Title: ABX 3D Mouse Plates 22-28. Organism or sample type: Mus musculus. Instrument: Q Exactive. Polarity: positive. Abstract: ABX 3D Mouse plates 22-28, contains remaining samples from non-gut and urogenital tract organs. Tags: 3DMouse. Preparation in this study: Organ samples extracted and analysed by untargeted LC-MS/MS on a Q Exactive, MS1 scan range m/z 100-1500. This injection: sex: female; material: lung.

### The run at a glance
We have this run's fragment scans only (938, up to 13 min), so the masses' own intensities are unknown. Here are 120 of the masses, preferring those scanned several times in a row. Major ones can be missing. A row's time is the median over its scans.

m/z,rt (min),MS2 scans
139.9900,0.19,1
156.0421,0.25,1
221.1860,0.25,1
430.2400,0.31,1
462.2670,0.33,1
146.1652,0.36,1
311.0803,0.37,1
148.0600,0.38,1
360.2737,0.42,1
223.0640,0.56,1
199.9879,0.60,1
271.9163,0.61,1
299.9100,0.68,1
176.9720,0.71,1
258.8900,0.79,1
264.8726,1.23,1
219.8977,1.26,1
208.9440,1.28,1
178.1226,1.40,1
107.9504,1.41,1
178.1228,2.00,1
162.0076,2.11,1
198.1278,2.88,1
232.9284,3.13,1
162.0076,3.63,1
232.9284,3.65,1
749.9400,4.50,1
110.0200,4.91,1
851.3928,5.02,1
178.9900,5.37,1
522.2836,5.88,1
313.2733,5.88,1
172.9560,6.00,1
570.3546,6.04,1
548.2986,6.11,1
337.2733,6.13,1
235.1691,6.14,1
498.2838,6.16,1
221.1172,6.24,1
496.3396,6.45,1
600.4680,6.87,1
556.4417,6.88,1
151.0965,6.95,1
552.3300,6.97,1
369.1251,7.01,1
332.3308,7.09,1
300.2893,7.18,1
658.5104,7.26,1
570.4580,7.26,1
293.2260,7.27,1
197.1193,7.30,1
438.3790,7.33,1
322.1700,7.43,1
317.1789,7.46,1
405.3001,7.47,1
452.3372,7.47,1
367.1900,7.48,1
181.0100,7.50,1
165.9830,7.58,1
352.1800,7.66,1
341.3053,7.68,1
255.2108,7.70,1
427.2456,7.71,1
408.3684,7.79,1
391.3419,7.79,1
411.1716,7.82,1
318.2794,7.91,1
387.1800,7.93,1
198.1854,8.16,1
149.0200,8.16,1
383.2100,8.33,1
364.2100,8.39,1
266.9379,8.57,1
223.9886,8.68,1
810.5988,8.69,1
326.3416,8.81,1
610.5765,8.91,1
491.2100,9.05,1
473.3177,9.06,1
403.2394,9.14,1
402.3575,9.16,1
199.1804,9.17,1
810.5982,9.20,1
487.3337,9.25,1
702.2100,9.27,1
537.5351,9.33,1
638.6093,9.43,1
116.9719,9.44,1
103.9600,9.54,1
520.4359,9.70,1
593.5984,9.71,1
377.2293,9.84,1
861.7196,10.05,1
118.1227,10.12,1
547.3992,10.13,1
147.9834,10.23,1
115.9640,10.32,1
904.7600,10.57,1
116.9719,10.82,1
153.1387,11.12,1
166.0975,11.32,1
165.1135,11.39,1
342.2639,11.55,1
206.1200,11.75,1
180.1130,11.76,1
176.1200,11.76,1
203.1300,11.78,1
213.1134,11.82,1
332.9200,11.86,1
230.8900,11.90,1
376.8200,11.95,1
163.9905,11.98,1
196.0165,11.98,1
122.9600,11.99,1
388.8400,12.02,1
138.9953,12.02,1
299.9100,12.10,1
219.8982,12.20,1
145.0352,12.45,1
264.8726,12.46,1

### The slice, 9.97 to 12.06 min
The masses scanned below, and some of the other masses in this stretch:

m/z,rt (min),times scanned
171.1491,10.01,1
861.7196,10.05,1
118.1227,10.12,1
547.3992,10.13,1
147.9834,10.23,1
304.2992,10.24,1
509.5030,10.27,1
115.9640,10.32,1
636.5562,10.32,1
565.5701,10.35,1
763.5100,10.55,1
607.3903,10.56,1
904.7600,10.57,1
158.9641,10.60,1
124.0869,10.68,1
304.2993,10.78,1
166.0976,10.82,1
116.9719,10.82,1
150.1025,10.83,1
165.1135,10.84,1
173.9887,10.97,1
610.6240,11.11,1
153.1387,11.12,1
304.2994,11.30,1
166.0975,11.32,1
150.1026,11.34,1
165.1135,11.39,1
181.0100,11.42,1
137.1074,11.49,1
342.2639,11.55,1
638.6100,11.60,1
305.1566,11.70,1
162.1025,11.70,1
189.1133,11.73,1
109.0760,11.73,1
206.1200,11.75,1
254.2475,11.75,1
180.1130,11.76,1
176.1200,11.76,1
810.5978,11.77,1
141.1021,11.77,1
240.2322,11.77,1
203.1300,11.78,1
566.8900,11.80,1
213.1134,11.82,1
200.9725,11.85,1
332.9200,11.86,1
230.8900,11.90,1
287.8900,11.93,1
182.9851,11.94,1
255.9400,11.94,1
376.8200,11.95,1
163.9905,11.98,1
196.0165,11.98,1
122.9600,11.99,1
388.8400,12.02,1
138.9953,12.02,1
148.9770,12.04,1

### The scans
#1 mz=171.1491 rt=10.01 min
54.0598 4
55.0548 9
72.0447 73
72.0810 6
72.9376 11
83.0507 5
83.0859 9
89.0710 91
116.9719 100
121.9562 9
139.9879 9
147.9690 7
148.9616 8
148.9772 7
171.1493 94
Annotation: Tentatively 3-Cyclohexyl-1,1-dimethylurea, CN(C)C(=O)NC1CCCCC1 (C9H18N2O, [M+H]+).
Possible structures for C9H18N2O [M+H]+ (probability):
3-Cyclohexyl-1,1-dimethylurea, CN(C)C(=O)NC1CCCCC1 0.57
not listed 0.43
Peak formulas, by exact mass:
55.0548 = C4H7+
72.0447 = C3H6NO+ (loss of C6H13N)
72.0810 = C4H10N+ (loss of C5H9NO)
83.0859 = C6H11+ (loss of C3H8N2O)
89.0710 = C3H9N2O+ (loss of C6H10)
171.1493 = C9H19N2O+ (precursor)

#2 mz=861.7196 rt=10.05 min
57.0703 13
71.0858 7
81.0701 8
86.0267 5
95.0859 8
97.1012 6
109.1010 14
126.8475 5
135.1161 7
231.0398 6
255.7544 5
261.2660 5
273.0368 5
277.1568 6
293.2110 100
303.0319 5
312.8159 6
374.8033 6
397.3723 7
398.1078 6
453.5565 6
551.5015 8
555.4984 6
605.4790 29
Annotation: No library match. No confident formula. Low-mass fragments fit 109.1010 C8H13+, 97.1012 C7H13+, 95.0859 C7H11+, 81.0701 C6H9+, 71.0858 C5H11+, 57.0703 C4H9+.

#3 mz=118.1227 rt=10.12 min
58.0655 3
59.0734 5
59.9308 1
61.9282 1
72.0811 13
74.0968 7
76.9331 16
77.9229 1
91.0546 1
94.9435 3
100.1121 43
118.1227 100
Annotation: [M+H]+ of C6H15NO, probably N,N-Diethylethanolamine, CCN(CC)CCO.
Possible structures for C6H15NO [M+H]+ (probability):
N,N-Diethylethanolamine, CCN(CC)CCO 0.87
not listed 0.13
Peak formulas, by exact mass:
58.0655 = C3H8N+ (loss of C3H8O)
72.0811 = C4H10N+ (loss of C2H6O)
74.0968 = C4H12N+ (loss of C2H4O)
100.1121 = C6H14N+ (loss of H2O)
118.1227 = C6H16NO+ (precursor)

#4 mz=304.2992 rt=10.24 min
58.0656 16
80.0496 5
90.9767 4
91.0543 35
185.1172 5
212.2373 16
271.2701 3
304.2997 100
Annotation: [M]+ of C21H38N: Benzododecinium, CCCCCCCCCCCC[N+](C)(C)Cc1ccccc1, or an isomer much like it.
Possible structures for C21H38N [M]+ (probability):
Benzododecinium, CCCCCCCCCCCC[N+](C)(C)Cc1ccccc1 0.47
not listed 0.53
Peak formulas, by exact mass:
58.0656 = C3H8N+
80.0496 = C5H6N+
91.0543 = C7H7+
212.2373 = C14H30N+ (loss of C7H8)
304.2997 = C21H38N+ (precursor)

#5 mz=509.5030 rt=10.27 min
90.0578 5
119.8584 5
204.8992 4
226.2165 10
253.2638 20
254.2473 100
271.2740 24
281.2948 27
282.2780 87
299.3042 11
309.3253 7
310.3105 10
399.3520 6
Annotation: C32H65N2O2+; most likely C32H64N2O2 as [M+H]+. No structure assigned.
Possible structures for C32H64N2O2 [M+H]+ (probability):
N-[2-(tetradecanoylamino)ethyl]hexadecanamide, CCCCCCCCCCCCCCCC(=O)NCCNC(=O)CCCCCCCCCCCCC 0.50
not listed 0.50
Peak formulas, by exact mass:
226.2165 = C14H28NO+
253.2638 = C16H33N2+
254.2473 = C16H32NO+
271.2740 = C16H35N2O+
281.2948 = C18H37N2+
310.3105 = C20H40NO+

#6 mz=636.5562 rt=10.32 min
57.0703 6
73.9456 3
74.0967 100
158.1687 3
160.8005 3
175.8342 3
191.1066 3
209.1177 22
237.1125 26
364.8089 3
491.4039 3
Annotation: Level 4: C39H74NO5+.
Peak formulas, by exact mass:
57.0703 = C4H9+
209.1177 = C12H17O3+
237.1125 = C13H17O4+

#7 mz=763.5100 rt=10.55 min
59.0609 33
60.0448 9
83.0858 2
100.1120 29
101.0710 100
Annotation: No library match. No confident formula. Low-mass fragments fit 101.0710 C4H9N2O+, 100.1120 C6H14N+, 60.0448 C2H6NO+, 59.0609 C2H7N2+.

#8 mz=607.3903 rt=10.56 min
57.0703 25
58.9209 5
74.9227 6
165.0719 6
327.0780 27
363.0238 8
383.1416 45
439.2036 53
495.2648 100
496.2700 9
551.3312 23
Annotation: C38H56O4P+; most likely C38H55O4P as [M+H]+. No structure assigned. Class: Organic phosphoric acids and derivatives.
Possible structures for C38H55O4P [M+H]+ (probability):
CC(C)(C)c1ccc(OP(=O)(Oc2ccc(C(C)(C)C)cc2C(C)(C)C)Oc2ccc(C(C)(C)C)cc2C(C)(C)C)cc1 (in silico) 0.15
(2-tert-butylphenyl) bis(2,4-ditert-butylphenyl) phosphate, CC(C)(C)c1ccc(OP(=O)(Oc2ccccc2C(C)(C)C)Oc2ccc(C(C)(C)C)cc2C(C)(C)C)c(C(C)(C)C)c1 0.14
not listed 0.71
Peak formulas, by exact mass:
57.0703 = C4H9+
327.0780 = C18H16O4P+
383.1416 = C22H24O4P+
439.2036 = C26H32O4P+
495.2648 = C30H40O4P+

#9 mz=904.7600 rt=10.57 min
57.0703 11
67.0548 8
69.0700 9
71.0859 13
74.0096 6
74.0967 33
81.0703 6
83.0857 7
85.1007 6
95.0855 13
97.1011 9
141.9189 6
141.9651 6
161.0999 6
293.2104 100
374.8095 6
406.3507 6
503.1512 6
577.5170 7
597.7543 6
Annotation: Ion formula C55H102NO8+; adduct and structure open. Class: Glycerolipids.
Peak formulas, by exact mass:
57.0703 = C4H9+
67.0548 = C5H7+
69.0700 = C5H9+
71.0859 = C5H11+
81.0703 = C6H9+
83.0857 = C6H11+
85.1007 = C6H13+
95.0855 = C7H11+
97.1011 = C7H13+
293.2104 = C18H29O3+

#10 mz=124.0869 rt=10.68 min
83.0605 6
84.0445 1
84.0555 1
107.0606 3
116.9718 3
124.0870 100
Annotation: Ion formula C6H10N3+; adduct and structure open.
Peak formulas, by exact mass:
83.0605 = C4H7N2+ (loss of C2H3N)
84.0555 = C3H6N3+ (loss of C3H4)
107.0606 = C6H7N2+ (loss of NH3)
124.0870 = C6H10N3+ (precursor)

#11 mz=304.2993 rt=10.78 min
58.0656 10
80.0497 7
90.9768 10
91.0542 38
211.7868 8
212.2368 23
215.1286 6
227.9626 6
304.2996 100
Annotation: [M]+ of C21H38N: Benzododecinium, CCCCCCCCCCCC[N+](C)(C)Cc1ccccc1, or an isomer much like it.
Possible structures for C21H38N [M]+ (probability):
Benzododecinium, CCCCCCCCCCCC[N+](C)(C)Cc1ccccc1 0.46
not listed 0.54
Peak formulas, by exact mass:
58.0656 = C3H8N+
80.0497 = C5H6N+
91.0542 = C7H7+
212.2368 = C14H30N+ (loss of C7H8)
304.2996 = C21H38N+ (precursor)

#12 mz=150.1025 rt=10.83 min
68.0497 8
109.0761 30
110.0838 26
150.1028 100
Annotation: Ion formula C8H12N3+; adduct and structure open.
Peak formulas, by exact mass:
68.0497 = C4H6N+ (loss of C4H6N2)
109.0761 = C6H9N2+ (loss of C2H3N)
150.1028 = C8H12N3+ (precursor)

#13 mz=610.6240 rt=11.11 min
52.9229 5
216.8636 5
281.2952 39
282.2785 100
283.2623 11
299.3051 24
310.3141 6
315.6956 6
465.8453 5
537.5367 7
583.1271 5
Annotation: Ion formula C38H80N3O2+; adduct and structure open. Another ion of the same compound would help confirm this.
Peak formulas, by exact mass:
281.2952 = C18H37N2+
282.2785 = C18H36NO+
299.3051 = C18H39N2O+
537.5367 = C34H69N2O2+ (loss of C4H11N)

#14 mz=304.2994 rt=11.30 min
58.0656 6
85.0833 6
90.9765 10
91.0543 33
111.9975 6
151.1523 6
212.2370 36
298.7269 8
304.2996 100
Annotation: [M]+ of C21H38N: Benzododecinium, CCCCCCCCCCCC[N+](C)(C)Cc1ccccc1, or an isomer much like it.
Possible structures for C21H38N [M]+ (probability):
Benzododecinium, CCCCCCCCCCCC[N+](C)(C)Cc1ccccc1 0.46
not listed 0.54
Peak formulas, by exact mass:
58.0656 = C3H8N+
91.0543 = C7H7+
212.2370 = C14H30N+ (loss of C7H8)
304.2996 = C21H38N+ (precursor)

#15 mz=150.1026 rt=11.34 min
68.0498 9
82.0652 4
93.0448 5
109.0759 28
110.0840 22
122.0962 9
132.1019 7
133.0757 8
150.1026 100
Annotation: Ion formula C8H12N3+; adduct and structure open.
Peak formulas, by exact mass:
68.0498 = C4H6N+ (loss of C4H6N2)
82.0652 = C5H8N+ (loss of C3H4N2)
93.0448 = C5H5N2+ (loss of C3H7N)
109.0759 = C6H9N2+ (loss of C2H3N)
133.0757 = C8H9N2+ (loss of NH3)
150.1026 = C8H12N3+ (precursor)

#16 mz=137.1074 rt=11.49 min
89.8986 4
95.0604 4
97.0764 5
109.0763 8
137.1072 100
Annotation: C8H13N2+; most likely C8H12N2 as [M+H]+. No structure assigned.
Possible structures for C8H12N2 [M+H]+ (probability):
2-Methyl-5-propylpyrazine, CCCc1cnc(C)cn1 0.07
2-Methyl-3-propylpyrazine, CCCc1nccnc1C 0.05
2-cyclobutyl-1-methylimidazole, Cn1ccnc1C1CCC1 0.05
not listed 0.83
Peak formulas, by exact mass:
95.0604 = C5H7N2+ (loss of C3H6)
97.0764 = C5H9N2+ (loss of C3H4)
109.0763 = C6H9N2+ (loss of C2H4)
137.1072 = C8H13N2+ (precursor)

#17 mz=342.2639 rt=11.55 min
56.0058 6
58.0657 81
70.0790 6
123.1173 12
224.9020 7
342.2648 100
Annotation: Ion formula C19H36NO4+; adduct and structure open.
Peak formulas, by exact mass:
58.0657 = C3H8N+
123.1173 = C9H15+
342.2648 = C19H36NO4+ (precursor)

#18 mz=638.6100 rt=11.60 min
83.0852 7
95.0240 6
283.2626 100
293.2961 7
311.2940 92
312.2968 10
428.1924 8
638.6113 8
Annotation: Ion formula C40H80NO4+; adduct and structure open.
Peak formulas, by exact mass:
83.0852 = C6H11+
283.2626 = C18H35O2+
311.2940 = C20H39O2+
638.6113 = C40H80NO4+ (precursor)

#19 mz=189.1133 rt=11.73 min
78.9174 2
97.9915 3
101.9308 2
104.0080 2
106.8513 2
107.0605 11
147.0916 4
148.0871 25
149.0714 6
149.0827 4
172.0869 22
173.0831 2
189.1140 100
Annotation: Ion formula C10H13N4+; adduct and structure open. May be an in-source fragment.
Peak formulas, by exact mass:
107.0605 = C6H7N2+ (loss of C4H6N2)
147.0916 = C9H11N2+ (loss of CH2N2)
148.0871 = C8H10N3+ (loss of C2H3N)
149.0827 = C7H9N4+ (loss of C3H4)
172.0869 = C10H10N3+ (loss of NH3)
173.0831 = C9H9N4+ (loss of CH4)
189.1140 = C10H13N4+ (precursor)

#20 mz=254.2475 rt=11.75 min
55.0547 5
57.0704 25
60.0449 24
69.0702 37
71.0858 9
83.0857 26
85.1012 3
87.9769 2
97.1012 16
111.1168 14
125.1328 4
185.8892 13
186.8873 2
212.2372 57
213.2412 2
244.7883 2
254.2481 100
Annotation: Ion formula C16H32NO+; adduct and structure open.
Peak formulas, by exact mass:
55.0547 = C4H7+
57.0704 = C4H9+
60.0449 = C2H6NO+
69.0702 = C5H9+
71.0858 = C5H11+
83.0857 = C6H11+
85.1012 = C6H13+
97.1012 = C7H13+
111.1168 = C8H15+
125.1328 = C9H17+
212.2372 = C14H30N+ (loss of C2H2O)
254.2481 = C16H32NO+ (precursor)

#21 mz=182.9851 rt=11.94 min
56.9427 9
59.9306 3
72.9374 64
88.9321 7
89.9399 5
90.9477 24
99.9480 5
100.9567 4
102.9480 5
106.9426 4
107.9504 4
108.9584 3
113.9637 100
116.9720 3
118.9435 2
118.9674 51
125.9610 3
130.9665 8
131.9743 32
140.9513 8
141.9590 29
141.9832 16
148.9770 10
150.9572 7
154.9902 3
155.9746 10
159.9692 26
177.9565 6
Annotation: Reads as inorganic or metal-containing ion.

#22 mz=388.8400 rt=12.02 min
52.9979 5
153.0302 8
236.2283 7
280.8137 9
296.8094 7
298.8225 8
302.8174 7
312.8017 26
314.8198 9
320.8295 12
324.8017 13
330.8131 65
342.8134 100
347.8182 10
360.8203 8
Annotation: Reads as inorganic or metal-containing ion.

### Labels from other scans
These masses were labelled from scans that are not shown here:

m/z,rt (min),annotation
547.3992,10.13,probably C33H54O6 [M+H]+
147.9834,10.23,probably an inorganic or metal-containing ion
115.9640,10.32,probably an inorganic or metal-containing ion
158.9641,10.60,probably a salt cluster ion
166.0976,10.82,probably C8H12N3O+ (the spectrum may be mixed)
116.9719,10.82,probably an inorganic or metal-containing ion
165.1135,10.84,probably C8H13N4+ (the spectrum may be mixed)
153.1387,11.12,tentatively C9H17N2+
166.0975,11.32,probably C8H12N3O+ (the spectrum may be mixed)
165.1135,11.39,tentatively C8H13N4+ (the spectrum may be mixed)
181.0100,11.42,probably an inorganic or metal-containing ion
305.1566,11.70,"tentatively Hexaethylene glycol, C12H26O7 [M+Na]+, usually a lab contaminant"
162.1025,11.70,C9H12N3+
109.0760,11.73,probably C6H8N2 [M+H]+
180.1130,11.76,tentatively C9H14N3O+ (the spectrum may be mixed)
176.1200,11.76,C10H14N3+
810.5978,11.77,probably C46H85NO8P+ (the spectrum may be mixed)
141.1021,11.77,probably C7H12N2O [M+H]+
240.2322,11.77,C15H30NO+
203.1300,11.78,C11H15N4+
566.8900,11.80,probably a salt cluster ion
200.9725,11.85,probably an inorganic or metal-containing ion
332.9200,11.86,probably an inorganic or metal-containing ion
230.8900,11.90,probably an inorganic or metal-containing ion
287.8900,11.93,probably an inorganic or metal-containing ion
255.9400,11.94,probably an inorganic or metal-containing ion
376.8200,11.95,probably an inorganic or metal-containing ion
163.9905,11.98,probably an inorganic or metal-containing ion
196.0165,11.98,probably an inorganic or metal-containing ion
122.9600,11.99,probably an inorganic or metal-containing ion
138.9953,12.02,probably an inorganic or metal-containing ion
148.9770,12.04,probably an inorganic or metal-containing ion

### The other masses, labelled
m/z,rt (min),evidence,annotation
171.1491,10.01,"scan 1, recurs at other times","tentatively 3-Cyclohexyl-1,1-dimethylurea, C9H18N2O [M+H]+ (perhaps background, or a peak's tail)"
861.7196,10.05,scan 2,unlabelled
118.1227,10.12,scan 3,"likely N,N-Diethylethanolamine, C6H15NO [M+H]+, usually a lab contaminant"
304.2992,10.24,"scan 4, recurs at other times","Benzododecinium or an isomer, C21H38N [M]+, usually a lab contaminant (perhaps background, or a peak's tail)"
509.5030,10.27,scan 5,probably C32H64N2O2 [M+H]+
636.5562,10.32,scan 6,C39H74NO5+
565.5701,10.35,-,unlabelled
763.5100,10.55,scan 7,unlabelled
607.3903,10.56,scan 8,probably C38H55O4P [M+H]+
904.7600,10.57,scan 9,C55H102NO8+
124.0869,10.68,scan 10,C6H10N3+
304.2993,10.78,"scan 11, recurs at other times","Benzododecinium or an isomer, C21H38N [M]+, usually a lab contaminant (perhaps background, or a peak's tail)"
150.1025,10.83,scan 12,C8H12N3+
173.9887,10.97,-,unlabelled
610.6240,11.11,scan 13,probably C38H80N3O2+
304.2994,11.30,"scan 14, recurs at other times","Benzododecinium or an isomer, C21H38N [M]+, usually a lab contaminant (perhaps background, or a peak's tail)"
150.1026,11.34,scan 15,C8H12N3+
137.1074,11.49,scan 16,probably C8H12N2 [M+H]+
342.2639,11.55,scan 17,C19H36NO4+
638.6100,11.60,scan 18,C40H80NO4+
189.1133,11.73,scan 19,C10H13N4+
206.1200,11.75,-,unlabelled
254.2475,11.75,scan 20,C16H32NO+
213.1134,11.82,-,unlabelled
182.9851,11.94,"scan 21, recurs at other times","probably an inorganic or metal-containing ion (perhaps background, or a peak's tail)"
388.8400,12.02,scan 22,probably an inorganic or metal-containing ion